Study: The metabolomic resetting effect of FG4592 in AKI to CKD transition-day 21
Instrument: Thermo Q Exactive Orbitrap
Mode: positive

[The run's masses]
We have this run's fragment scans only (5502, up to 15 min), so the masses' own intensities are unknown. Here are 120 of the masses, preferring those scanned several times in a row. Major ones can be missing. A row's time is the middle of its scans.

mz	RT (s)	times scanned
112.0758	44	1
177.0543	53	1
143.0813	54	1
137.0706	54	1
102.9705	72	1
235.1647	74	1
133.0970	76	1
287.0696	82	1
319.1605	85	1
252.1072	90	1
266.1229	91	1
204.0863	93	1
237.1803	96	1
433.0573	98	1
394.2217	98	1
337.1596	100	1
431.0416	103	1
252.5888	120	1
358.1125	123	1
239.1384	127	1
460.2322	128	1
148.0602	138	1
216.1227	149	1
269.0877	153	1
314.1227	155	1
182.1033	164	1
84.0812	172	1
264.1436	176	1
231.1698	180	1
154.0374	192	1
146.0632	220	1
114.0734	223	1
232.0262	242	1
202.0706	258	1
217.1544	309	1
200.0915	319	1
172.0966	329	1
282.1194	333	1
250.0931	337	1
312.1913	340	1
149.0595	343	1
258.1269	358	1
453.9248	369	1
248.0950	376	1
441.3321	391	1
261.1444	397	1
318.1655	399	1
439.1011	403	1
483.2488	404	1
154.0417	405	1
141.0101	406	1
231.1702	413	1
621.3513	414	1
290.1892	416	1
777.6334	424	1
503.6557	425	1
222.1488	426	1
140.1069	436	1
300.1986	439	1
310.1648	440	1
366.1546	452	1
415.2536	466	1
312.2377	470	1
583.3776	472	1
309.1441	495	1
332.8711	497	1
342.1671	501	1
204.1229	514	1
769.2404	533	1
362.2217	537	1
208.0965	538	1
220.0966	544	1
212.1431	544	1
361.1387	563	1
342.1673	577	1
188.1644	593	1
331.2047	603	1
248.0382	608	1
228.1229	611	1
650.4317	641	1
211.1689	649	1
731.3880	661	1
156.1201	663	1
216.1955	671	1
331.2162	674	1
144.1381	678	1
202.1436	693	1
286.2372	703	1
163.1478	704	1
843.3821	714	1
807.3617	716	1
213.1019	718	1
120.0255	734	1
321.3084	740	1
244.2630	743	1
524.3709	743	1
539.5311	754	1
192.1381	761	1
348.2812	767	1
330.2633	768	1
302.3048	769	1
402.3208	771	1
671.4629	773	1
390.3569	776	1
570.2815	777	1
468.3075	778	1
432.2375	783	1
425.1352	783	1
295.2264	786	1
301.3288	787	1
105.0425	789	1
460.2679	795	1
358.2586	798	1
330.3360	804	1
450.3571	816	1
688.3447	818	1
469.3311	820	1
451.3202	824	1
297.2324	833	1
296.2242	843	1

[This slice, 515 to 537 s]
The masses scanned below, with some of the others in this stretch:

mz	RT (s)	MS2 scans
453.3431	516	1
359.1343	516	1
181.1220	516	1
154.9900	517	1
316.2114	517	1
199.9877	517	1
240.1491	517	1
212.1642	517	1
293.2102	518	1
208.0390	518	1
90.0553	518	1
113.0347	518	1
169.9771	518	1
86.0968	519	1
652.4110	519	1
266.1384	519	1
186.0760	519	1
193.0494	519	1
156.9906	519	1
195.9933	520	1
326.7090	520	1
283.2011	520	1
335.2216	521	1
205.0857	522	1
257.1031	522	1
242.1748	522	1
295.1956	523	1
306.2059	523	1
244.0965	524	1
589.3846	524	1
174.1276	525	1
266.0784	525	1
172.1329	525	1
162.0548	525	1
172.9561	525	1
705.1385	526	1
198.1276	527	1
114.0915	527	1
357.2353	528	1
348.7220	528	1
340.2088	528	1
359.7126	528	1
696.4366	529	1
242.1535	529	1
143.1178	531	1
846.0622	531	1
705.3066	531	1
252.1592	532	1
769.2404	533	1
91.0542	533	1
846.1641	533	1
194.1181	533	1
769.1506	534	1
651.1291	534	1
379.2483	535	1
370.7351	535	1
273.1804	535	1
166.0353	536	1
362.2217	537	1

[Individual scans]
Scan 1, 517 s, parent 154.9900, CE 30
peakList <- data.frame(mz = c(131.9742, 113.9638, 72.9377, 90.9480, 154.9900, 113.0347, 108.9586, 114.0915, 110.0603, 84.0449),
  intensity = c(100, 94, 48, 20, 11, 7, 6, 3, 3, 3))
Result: Reads as inorganic or metal-containing ion. Confidence 0.80.

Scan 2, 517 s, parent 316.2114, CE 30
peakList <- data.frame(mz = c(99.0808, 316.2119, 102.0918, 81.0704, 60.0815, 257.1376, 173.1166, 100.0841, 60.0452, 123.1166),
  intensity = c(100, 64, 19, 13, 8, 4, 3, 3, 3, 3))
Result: Ion formula C16H30NO5+; adduct and structure open. Confidence 0.99.
Fragment ions:
  m/z 60.0815 C3H10N+
  m/z 81.0704 C6H9+
  m/z 99.0808 C6H11O+
  m/z 102.0918 C5H12NO+
  m/z 316.2119 precursor

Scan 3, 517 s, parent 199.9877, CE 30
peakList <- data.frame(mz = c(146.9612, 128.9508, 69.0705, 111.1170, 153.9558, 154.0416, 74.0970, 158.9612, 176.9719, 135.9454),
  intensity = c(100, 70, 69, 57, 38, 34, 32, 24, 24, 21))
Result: Likely iron adduct ion: FeC5H8N2O3+. Confidence 0.96.

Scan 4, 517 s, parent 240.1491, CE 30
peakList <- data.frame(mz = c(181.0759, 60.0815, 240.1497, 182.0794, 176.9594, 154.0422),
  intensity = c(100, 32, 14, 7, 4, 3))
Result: Ion formula probably C15H18N3+. Confidence 0.65.
Structure candidates for C15H18N3 [M]+, most likely first:
  C[N+](C)(C)Cc1nccc2c1[nH]c1ccccc12 (in silico) 0.15
  not listed 0.85
Fragment ions:
  m/z 60.0815 C3H10N+
  m/z 181.0759 C12H9N2+ (loss of C3H9N)
  m/z 240.1497 precursor

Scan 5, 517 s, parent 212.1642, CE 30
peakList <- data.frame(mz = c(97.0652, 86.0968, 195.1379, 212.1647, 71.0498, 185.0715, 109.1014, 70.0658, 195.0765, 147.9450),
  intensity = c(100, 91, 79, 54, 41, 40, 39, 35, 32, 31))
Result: Ion formula C12H22NO2+; adduct and structure open. Confidence 0.96.
Fragment ions:
  m/z 70.0658 C4H8N+
  m/z 71.0498 C4H7O+
  m/z 86.0968 C5H12N+
  m/z 97.0652 C6H9O+
  m/z 109.1014 C8H13+
  m/z 195.1379 C12H19O2+ (loss of NH3)
  m/z 212.1647 precursor

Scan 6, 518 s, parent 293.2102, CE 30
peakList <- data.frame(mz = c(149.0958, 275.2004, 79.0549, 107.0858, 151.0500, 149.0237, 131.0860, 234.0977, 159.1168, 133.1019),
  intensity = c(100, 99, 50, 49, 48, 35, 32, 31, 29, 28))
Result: Ion formula probably C18H29O3+. Confidence 0.79.
Fragment ions:
  m/z 79.0549 C6H7+
  m/z 107.0858 C8H11+
  m/z 131.0860 C10H11+
  m/z 133.1019 C10H13+
  m/z 149.0958 C10H13O+
  m/z 159.1168 C12H15+
  m/z 275.2004 C18H27O2+ (loss of H2O)

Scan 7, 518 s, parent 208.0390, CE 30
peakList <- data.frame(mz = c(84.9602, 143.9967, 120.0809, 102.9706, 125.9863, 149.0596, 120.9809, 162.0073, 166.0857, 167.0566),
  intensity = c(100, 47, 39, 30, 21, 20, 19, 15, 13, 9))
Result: Likely calcium adduct ion: CaC7H10N3O2+. Confidence 0.80. The spectrum may be mixed.

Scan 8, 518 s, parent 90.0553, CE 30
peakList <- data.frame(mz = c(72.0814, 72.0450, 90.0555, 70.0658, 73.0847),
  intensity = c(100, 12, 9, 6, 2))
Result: Ion formula C3H8NO2+; adduct and structure open. Much of the strong signal is not assigned to this ion.

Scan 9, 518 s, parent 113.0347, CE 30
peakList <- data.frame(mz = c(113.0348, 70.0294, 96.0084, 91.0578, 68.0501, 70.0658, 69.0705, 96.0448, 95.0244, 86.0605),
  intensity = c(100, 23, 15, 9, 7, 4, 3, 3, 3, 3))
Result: [M+H]+ of C4H4N2O2; best candidate, uncertain: Uracil, O=c1cc[nH]c(=O)[nH]1. Confidence 0.56.
Structure candidates for C4H4N2O2 [M+H]+, most likely first:
  Uracil, O=c1cc[nH]c(=O)[nH]1 0.56
  not listed 0.44
Fragment ions:
  m/z 70.0294 C3H4NO+ (loss of HNCO)
  m/z 95.0244 C4H3N2O+ (loss of H2O)
  m/z 96.0084 C4H2NO2+ (loss of NH3)
  m/z 113.0348 precursor

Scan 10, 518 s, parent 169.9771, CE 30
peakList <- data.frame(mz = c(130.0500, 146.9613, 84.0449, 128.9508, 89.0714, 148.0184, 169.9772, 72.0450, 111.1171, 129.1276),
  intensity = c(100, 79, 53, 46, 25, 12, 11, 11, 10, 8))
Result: Likely iron adduct ion: FeC4H6N2O2+. Confidence 0.97.

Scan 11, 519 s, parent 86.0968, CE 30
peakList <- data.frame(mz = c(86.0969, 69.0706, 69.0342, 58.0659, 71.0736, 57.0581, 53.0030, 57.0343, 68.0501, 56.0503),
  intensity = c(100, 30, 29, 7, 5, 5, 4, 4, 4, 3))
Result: C5H12N+; most likely C5H11N as [M+H]+. No structure assigned.

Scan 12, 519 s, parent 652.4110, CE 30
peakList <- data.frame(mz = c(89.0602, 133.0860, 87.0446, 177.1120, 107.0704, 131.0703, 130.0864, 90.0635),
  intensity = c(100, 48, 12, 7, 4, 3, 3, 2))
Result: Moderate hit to HO-PEG14-OH, OCCOCCOCCOCCOCCOCCOCCOCCOCCOCCOCCOCCOCCOCCO; C28H58O15 as [M+NH4]+. The formula is firmer than the structure.
Fragment ions:
  m/z 87.0446 C4H7O2+
  m/z 89.0602 C4H9O2+
  m/z 131.0703 C6H11O3+
  m/z 133.0860 C6H13O3+
  m/z 177.1120 C8H17O4+

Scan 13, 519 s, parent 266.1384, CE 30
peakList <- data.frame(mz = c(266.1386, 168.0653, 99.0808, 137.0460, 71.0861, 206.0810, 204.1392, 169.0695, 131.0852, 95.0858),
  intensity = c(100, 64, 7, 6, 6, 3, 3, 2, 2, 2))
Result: Ion formula probably C14H20NO4+. Confidence 0.77.
Fragment ions:
  m/z 71.0861 C5H11+
  m/z 99.0808 C6H11O+
  m/z 168.0653 C8H10NO3+ (loss of C6H10O)
  m/z 204.1392 C13H18NO+ (loss of CH2O3)
  m/z 206.0810 C11H12NO3+ (loss of C3H8O)
  m/z 266.1386 precursor

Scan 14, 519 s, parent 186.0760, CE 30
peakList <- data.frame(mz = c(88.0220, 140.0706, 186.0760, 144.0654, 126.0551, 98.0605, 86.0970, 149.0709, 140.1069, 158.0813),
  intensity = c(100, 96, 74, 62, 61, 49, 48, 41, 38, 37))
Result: Ion formula C8H12NO4+; adduct and structure open. Confidence 0.98. The spectrum may be mixed.
Fragment ions:
  m/z 86.0970 C5H12N+ (loss of C3O4)
  m/z 98.0605 C5H8NO+ (loss of C3H4O3)
  m/z 126.0551 C6H8NO2+ (loss of C2H4O2)
  m/z 140.0706 C7H10NO2+ (loss of CH2O2)
  m/z 144.0654 C6H10NO3+ (loss of C2H2O)
  m/z 158.0813 C7H12NO3+ (loss of CO)
  m/z 186.0760 precursor

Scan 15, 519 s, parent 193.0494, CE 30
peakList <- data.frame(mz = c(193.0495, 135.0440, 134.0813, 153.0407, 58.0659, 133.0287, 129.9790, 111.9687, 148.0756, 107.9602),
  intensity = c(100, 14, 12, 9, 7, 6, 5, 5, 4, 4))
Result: Neutral losses: C2H4O2 to 133.0287. Fragments with one fitting formula: 58.0659 C3H8N+.

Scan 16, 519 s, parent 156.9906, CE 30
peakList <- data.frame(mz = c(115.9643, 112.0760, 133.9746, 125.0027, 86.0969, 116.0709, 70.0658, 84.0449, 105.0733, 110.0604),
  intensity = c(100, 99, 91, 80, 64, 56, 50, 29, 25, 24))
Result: Not annotated. The spectrum may be mixed.

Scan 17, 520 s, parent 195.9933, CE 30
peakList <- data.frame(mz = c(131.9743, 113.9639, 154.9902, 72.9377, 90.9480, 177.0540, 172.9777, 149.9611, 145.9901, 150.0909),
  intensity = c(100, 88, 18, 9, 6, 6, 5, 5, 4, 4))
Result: Reads as inorganic or metal-containing ion. Confidence 0.80. The spectrum may be mixed.

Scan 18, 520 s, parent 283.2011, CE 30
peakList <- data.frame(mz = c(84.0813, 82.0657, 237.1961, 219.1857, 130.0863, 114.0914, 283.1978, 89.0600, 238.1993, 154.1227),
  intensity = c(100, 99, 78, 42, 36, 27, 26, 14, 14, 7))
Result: Ion formula C15H27N2O3+; adduct and structure open. Confidence 0.96. Class: Carboxylic acids and derivatives.
Fragment ions:
  m/z 82.0657 C5H8N+
  m/z 84.0813 C5H10N+
  m/z 114.0914 C6H12NO+
  m/z 130.0863 C6H12NO2+
  m/z 154.1227 C9H16NO+
  m/z 219.1857 C14H23N2+ (loss of CH2O2 + H2O)
  m/z 237.1961 C14H25N2O+ (loss of CH2O2)

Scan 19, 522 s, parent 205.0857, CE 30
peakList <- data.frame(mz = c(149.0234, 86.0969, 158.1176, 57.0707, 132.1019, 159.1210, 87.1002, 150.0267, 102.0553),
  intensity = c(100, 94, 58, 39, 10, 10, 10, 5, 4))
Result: Neutral losses: C4H8 to 149.0234. Fragments with one fitting formula: 158.1176 C8H16NO2+, 132.1019 C6H14NO2+, 86.0969 C5H12N+. Possible markers: 86.0969 (leucine or isoleucine immonium).

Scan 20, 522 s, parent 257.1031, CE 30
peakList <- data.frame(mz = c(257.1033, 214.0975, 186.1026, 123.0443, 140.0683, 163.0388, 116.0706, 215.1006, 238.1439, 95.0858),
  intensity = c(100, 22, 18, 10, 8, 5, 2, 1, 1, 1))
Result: C13H13N4O2+; most likely C13H12N4O2 as [M+H]+. No structure assigned. Confidence 0.98. Class: Pteridines and derivatives.
Structure candidates for C13H12N4O2 [M+H]+, most likely first:
  Lumiflavin, Cc1cc2nc3c(O)nc(=O)nc-3n(C)c2cc1C 0.44
  not listed 0.56
Fragment ions:
  m/z 123.0443 C7H7O2+
  m/z 163.0388 C7H5N3O2+•
  m/z 186.1026 C11H12N3+ (loss of C2HNO2)
  m/z 214.0975 C12H12N3O+ (loss of HNCO)
  m/z 257.1033 precursor

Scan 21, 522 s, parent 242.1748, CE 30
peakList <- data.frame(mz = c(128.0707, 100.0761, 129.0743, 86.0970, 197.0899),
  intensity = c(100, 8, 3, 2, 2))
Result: Ion formula C13H24NO3+; adduct and structure open. Confidence 0.94.
Fragment ions:
  m/z 100.0761 C5H10NO+
  m/z 128.0707 C6H10NO2+

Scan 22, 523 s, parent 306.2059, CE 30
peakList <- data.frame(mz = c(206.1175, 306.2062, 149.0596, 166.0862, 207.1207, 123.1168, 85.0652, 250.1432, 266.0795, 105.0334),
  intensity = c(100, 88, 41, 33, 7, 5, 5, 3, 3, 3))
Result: C18H28NO3+; most likely C18H27NO3 as [M+H]+. No structure assigned. Confidence 0.99. Class: Benzene and substituted derivatives.
Structure candidates for C18H27NO3 [M+H]+, most likely first:
  CC1(C)CC(O)CC(C)(C)N1CCOC(=O)c1ccccc1 (in silico) 0.20
  not listed 0.80
Fragment ions:
  m/z 85.0652 C5H9O+
  m/z 123.1168 C9H15+
  m/z 149.0596 C9H9O2+
  m/z 166.0862 C9H12NO2+
  m/z 206.1175 C12H16NO2+
  m/z 306.2062 precursor

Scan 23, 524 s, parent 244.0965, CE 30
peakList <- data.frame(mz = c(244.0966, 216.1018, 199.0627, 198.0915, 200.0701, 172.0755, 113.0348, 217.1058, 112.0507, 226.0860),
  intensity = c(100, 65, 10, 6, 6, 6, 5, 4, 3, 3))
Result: C14H14NO3+; most likely C14H13NO3 as [M+H]+. No structure assigned. Confidence 0.97.
Structure candidates for C14H13NO3 [M+H]+, most likely first:
  9-(2-hydroxyethyl)carbazole-3,6-diol, OCCn1c2ccc(O)cc2c2cc(O)ccc21 0.21
  9-(2-hydroxyethyl)carbazole-2,7-diol, OCCn1c2cc(O)ccc2c2ccc(O)cc21 0.14
  9-(2-hydroxyethyl)carbazole-2,3-diol, OCCn1c2ccccc2c2cc(O)c(O)cc21 0.11
  9-(2-hydroxyethyl)carbazole-3,4-diol, OCCn1c2ccccc2c2c(O)c(O)ccc21 0.05
  9-(2-hydroxyethyl)carbazole-4,5-diol, OCCn1c2cccc(O)c2c2c(O)cccc21 0.03
  not listed 0.46
Fragment ions:
  m/z 172.0755 C11H10NO+ (loss of C3H4O2)
  m/z 198.0915 C13H12NO+ (loss of CH2O2)
  m/z 199.0627 C12H9NO2+•
  m/z 200.0701 C12H10NO2+ (loss of C2H4O)
  m/z 216.1018 C13H14NO2+ (loss of CO)
  m/z 226.0860 C14H12NO2+ (loss of H2O)
  m/z 244.0966 precursor

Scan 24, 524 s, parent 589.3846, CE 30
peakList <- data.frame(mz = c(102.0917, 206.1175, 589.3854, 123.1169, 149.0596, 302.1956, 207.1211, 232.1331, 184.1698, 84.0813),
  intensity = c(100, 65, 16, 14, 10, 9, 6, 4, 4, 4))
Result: Ion formula probably C33H53N2O7+. Confidence 0.80. Class: Benzene and substituted derivatives.
Fragment ions:
  m/z 102.0917 C5H12NO+
  m/z 123.1169 C9H15+
  m/z 149.0596 C9H9O2+
  m/z 184.1698 C11H22NO+
  m/z 206.1175 C12H16NO2+
  m/z 232.1331 C14H18NO2+
  m/z 302.1956 C15H28NO5+
  m/z 589.3854 precursor

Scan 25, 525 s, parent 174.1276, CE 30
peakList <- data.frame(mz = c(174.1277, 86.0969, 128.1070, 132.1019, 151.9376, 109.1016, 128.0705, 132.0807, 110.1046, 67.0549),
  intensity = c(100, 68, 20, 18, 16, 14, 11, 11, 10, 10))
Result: Ion formula probably C12H16N+. Confidence 0.56. The spectrum may be mixed.
Structure candidates for C12H15N [M+H]+, most likely first:
  3-(2-methylpropyl)-1H-indole, CC(C)Cc1c[nH]c2ccccc12 0.13
  3-butyl-1H-indole, CCCCc1c[nH]c2ccccc12 0.06
  not listed 0.81
Fragment ions:
  m/z 67.0549 C5H7+
  m/z 86.0969 C5H12N+ (loss of C7H4)
  m/z 109.1016 C8H13+ (loss of C4H3N)
  m/z 132.0807 C9H10N+ (loss of C3H6)
  m/z 174.1277 precursor

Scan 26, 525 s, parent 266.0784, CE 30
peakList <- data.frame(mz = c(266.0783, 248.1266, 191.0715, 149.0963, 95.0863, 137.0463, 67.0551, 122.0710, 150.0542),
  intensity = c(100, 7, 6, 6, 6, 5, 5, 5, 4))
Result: Appears at about the same time as scan 23, and the two masses fit one molecule, C14H13NO3, as [M+H]+ there and [M+Na]+ here. That would make the ion C14H13NNaO3+.

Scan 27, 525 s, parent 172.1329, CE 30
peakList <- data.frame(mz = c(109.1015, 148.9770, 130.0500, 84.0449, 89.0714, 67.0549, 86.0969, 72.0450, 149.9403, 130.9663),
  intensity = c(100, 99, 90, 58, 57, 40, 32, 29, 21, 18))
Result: C9H18NO2+; most likely C9H17NO2 as [M+H]+. No structure assigned. The spectrum may be mixed.

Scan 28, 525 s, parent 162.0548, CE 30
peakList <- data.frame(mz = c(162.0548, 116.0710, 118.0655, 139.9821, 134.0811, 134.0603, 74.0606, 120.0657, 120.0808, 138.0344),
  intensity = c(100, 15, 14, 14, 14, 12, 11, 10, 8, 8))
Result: C9H8NO2+; most likely C9H7NO2 as [M+H]+. No structure assigned.

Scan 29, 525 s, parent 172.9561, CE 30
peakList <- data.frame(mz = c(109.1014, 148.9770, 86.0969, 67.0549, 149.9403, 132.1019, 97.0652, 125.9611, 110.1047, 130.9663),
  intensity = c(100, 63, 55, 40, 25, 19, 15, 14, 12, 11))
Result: No annotation. The spectrum may be mixed.

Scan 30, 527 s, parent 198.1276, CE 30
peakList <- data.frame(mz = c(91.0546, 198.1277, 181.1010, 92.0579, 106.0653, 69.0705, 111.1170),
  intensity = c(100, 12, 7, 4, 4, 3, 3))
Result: Ion formula C14H16N+; adduct and structure open. Confidence 1.00. Class: Benzene and substituted derivatives.
Fragment ions:
  m/z 91.0546 C7H7+
  m/z 181.1010 C14H13+ (loss of NH3)
  m/z 198.1277 precursor

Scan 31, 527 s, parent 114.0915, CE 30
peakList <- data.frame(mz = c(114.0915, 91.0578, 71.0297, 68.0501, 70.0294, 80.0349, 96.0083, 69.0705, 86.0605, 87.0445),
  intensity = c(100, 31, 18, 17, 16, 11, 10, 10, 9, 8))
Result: C6H12NO+; most likely C6H11NO as [M+H]+. No structure assigned. The spectrum may be mixed.

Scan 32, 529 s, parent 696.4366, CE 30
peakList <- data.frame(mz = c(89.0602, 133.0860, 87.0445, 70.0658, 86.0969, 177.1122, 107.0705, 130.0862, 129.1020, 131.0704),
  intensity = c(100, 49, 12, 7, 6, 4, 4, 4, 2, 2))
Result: Likely HO-PEG15-OH, OCCOCCOCCOCCOCCOCCOCCOCCOCCOCCOCCOCCOCCOCCOCCO (C30H62O16, [M+NH4]+). Confidence 0.88. Class: Organooxygen compounds.
Structure candidates for C30H62O16 [M+NH4]+, most likely first:
  HO-PEG15-OH, OCCOCCOCCOCCOCCOCCOCCOCCOCCOCCOCCOCCOCCOCCOCCO 0.88
  not listed 0.12
Fragment ions:
  m/z 87.0445 C4H7O2+
  m/z 89.0602 C4H9O2+ (*CCOCCO)
  m/z 107.0705 C4H11O3+ (*OCCOCCO)
  m/z 133.0860 C6H13O3+ (*CCOCCOCCO)
  m/z 177.1122 C8H17O4+ (*CCOCCOCCOCCO)

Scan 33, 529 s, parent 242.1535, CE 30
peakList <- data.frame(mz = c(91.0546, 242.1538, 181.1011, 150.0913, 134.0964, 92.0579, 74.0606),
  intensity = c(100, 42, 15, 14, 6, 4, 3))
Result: Ion formula C16H20NO+; adduct and structure open. Confidence 1.00. Class: Benzene and substituted derivatives.
Fragment ions:
  m/z 91.0546 C7H7+
  m/z 134.0964 C9H12N+
  m/z 150.0913 C9H12NO+ (loss of C7H8)
  m/z 181.1011 C14H13+ (loss of C2H7NO)
  m/z 242.1538 precursor

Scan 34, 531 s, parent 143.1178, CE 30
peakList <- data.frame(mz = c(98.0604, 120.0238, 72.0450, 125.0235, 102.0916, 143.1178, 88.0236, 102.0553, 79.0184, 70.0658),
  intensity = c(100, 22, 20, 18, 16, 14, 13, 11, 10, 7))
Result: Ion formula probably C7H15N2O+. Confidence 0.81. The spectrum may be mixed.
Fragment ions:
  m/z 70.0658 C4H8N+ (loss of C3H7NO)
  m/z 72.0450 C3H6NO+ (loss of C4H9N)
  m/z 98.0604 C5H8NO+ (loss of C2H7N)
  m/z 102.0916 C5H12NO+ (loss of C2H3N)
  m/z 143.1178 precursor

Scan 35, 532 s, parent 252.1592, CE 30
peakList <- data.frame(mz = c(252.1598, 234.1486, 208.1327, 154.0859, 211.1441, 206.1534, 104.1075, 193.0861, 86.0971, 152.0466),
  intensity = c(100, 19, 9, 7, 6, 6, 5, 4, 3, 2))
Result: Ion formula C14H22NO3+; adduct and structure open. Confidence 0.98.
Fragment ions:
  m/z 86.0971 C5H12N+
  m/z 104.1075 C5H14NO+
  m/z 154.0859 C8H12NO2+ (loss of C6H10O)
  m/z 193.0861 C11H13O3+ (loss of C3H9N)
  m/z 206.1534 C13H20NO+ (loss of CH2O2)
  m/z 208.1327 C12H18NO2+ (loss of C2H4O)
  m/z 234.1486 C14H20NO2+ (loss of H2O)
  m/z 252.1598 precursor

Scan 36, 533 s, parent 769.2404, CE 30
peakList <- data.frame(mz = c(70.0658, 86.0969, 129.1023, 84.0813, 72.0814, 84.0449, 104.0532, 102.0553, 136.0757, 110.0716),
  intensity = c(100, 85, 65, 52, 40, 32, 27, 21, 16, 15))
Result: Fragments with one fitting formula: 136.0757 C8H10NO+, 129.1023 C6H13N2O+, 110.0716 C5H8N3+, 102.0553 C4H8NO2+, 86.0969 C5H12N+, 84.0813 C5H10N+, 84.0449 C4H6NO+, 72.0814 C4H10N+, 70.0658 C4H8N+. Possible markers: 136.0757 (tyrosine immonium), 86.0969 (leucine or isoleucine immonium), 84.0813 (lysine or pipecolate immonium). The spectrum may be mixed.

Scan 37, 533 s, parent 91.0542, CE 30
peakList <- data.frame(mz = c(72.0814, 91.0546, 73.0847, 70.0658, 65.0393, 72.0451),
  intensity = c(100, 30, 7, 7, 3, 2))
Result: Ion formula probably C7H7+. Possibly formed in the source. Much of the strong signal is not assigned to this ion. The spectrum may be mixed.

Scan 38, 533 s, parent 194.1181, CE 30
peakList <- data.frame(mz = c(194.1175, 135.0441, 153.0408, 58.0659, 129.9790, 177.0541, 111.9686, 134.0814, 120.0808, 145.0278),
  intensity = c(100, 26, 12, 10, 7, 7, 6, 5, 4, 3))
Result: Ion formula C11H16NO2+; adduct and structure open. This scan alone may not settle the call.

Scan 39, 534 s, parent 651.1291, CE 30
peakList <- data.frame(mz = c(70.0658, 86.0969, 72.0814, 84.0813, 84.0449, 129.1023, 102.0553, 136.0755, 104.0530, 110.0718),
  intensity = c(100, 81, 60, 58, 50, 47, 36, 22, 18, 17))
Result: Fragments with one fitting formula: 129.1023 C6H13N2O+, 110.0718 C5H8N3+, 102.0553 C4H8NO2+, 86.0969 C5H12N+, 84.0813 C5H10N+, 84.0449 C4H6NO+, 72.0814 C4H10N+, 70.0658 C4H8N+. Possible markers: 110.0718 (histidine immonium), 86.0969 (leucine or isoleucine immonium), 84.0813 (lysine or pipecolate immonium). The spectrum may be mixed.

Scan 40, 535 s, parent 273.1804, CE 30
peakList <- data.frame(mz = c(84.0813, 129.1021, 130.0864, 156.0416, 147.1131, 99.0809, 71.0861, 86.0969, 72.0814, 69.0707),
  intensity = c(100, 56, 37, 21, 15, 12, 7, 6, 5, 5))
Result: C13H25N2O4+; most likely C13H24N2O4 as [M+H]+. No structure assigned. Confidence 0.93. Class: Carboxylic acids and derivatives.
Structure candidates for C13H24N2O4 [M+H]+, most likely first:
  CCCCCC(=O)C(=O)NC(CCCCN)C(=O)O (in silico) 0.15
  not listed 0.85
Fragment ions:
  m/z 69.0707 C5H9+
  m/z 71.0861 C5H11+
  m/z 72.0814 C4H10N+
  m/z 84.0813 C5H10N+
  m/z 86.0969 C5H12N+
  m/z 99.0809 C6H11O+
  m/z 129.1021 C6H13N2O+
  m/z 130.0864 C6H12NO2+
  m/z 147.1131 C6H15N2O2+
  m/z 156.0416 C7H8O4+•

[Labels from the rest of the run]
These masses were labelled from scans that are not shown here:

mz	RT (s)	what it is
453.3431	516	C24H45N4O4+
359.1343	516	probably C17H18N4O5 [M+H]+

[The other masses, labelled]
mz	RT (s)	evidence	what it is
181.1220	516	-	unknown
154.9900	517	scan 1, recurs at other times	probably an inorganic or metal-containing ion (perhaps background, or a peak's tail)
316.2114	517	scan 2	C16H30NO5+
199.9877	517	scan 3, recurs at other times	probably an iron adduct ion (perhaps background, or a peak's tail)
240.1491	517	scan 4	tentatively C15H18N3+
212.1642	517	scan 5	C12H22NO2+
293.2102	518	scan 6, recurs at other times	tentatively C18H29O3+ (perhaps background, or a peak's tail)
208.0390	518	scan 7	probably a calcium adduct ion
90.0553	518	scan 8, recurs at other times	probably C3H8NO2+ (the spectrum may be mixed) (perhaps background, or a peak's tail)
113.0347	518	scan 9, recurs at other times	tentatively Uracil, C4H4N2O2 [M+H]+ (perhaps background, or a peak's tail)
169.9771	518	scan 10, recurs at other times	probably an iron adduct ion (perhaps background, or a peak's tail)
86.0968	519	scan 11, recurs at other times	probably C5H11N [M+H]+ (perhaps background, or a peak's tail)
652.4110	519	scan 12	tentatively HO-PEG14-OH or an isomer, C28H58O15 [M+NH4]+, usually a lab contaminant
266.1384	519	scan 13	tentatively C14H20NO4+
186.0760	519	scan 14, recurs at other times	C8H12NO4+ (the spectrum may be mixed) (perhaps background, or a peak's tail)
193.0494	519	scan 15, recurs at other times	unknown (perhaps background, or a peak's tail)
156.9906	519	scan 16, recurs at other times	unknown (perhaps background, or a peak's tail)
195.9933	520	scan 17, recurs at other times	probably an inorganic or metal-containing ion (perhaps background, or a peak's tail)
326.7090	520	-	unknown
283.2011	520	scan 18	C15H27N2O3+
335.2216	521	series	probably a PEG-type polymer or detergent, one of a series 44.026 Da apart in neutral mass
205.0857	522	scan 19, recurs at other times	unknown (perhaps background, or a peak's tail)
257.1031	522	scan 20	probably C13H12N4O2 [M+H]+
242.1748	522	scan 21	C13H24NO3+
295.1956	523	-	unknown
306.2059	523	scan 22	probably C18H27NO3 [M+H]+
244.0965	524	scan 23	probably C14H13NO3 [M+H]+
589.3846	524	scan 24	tentatively C33H53N2O7+
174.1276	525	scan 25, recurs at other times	tentatively C12H16N+ (the spectrum may be mixed) (perhaps background, or a peak's tail)
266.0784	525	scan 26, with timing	probably [M+Na]+ of the molecule that gives 244.0965 (C14H13NO3)
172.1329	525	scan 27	probably C9H17NO2 [M+H]+ (the spectrum may be mixed)
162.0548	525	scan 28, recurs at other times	probably C9H7NO2 [M+H]+ (perhaps background, or a peak's tail)
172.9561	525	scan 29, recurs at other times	unknown (perhaps background, or a peak's tail)
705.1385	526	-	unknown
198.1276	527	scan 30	C14H16N+
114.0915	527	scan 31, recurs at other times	probably C6H11NO [M+H]+ (the spectrum may be mixed) (perhaps background, or a peak's tail)
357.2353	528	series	probably a PEG-type polymer or detergent, one of a series 44.026 Da apart in neutral mass
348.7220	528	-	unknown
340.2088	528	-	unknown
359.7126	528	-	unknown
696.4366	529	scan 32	likely HO-PEG15-OH, C30H62O16 [M+NH4]+, usually a lab contaminant
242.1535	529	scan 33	C16H20NO+
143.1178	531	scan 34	tentatively C7H15N2O+ (the spectrum may be mixed)
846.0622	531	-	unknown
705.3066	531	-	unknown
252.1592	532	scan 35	C14H22NO3+
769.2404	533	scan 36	unknown
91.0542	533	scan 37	tentatively C7H7+ (the spectrum may be mixed)
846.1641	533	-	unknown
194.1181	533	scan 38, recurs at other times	probably C11H16NO2+ (perhaps background, or a peak's tail)
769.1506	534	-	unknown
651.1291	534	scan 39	unknown
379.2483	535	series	probably a PEG-type polymer or detergent, one of a series 44.026 Da apart in neutral mass
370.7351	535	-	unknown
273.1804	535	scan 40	probably C13H24N2O4 [M+H]+
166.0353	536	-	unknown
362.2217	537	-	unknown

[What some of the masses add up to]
- At 524 s, 2 masses probably come from one molecule, C14H13NO3: 244.0965 [M+H]+ and 266.0784 [M+Na]+.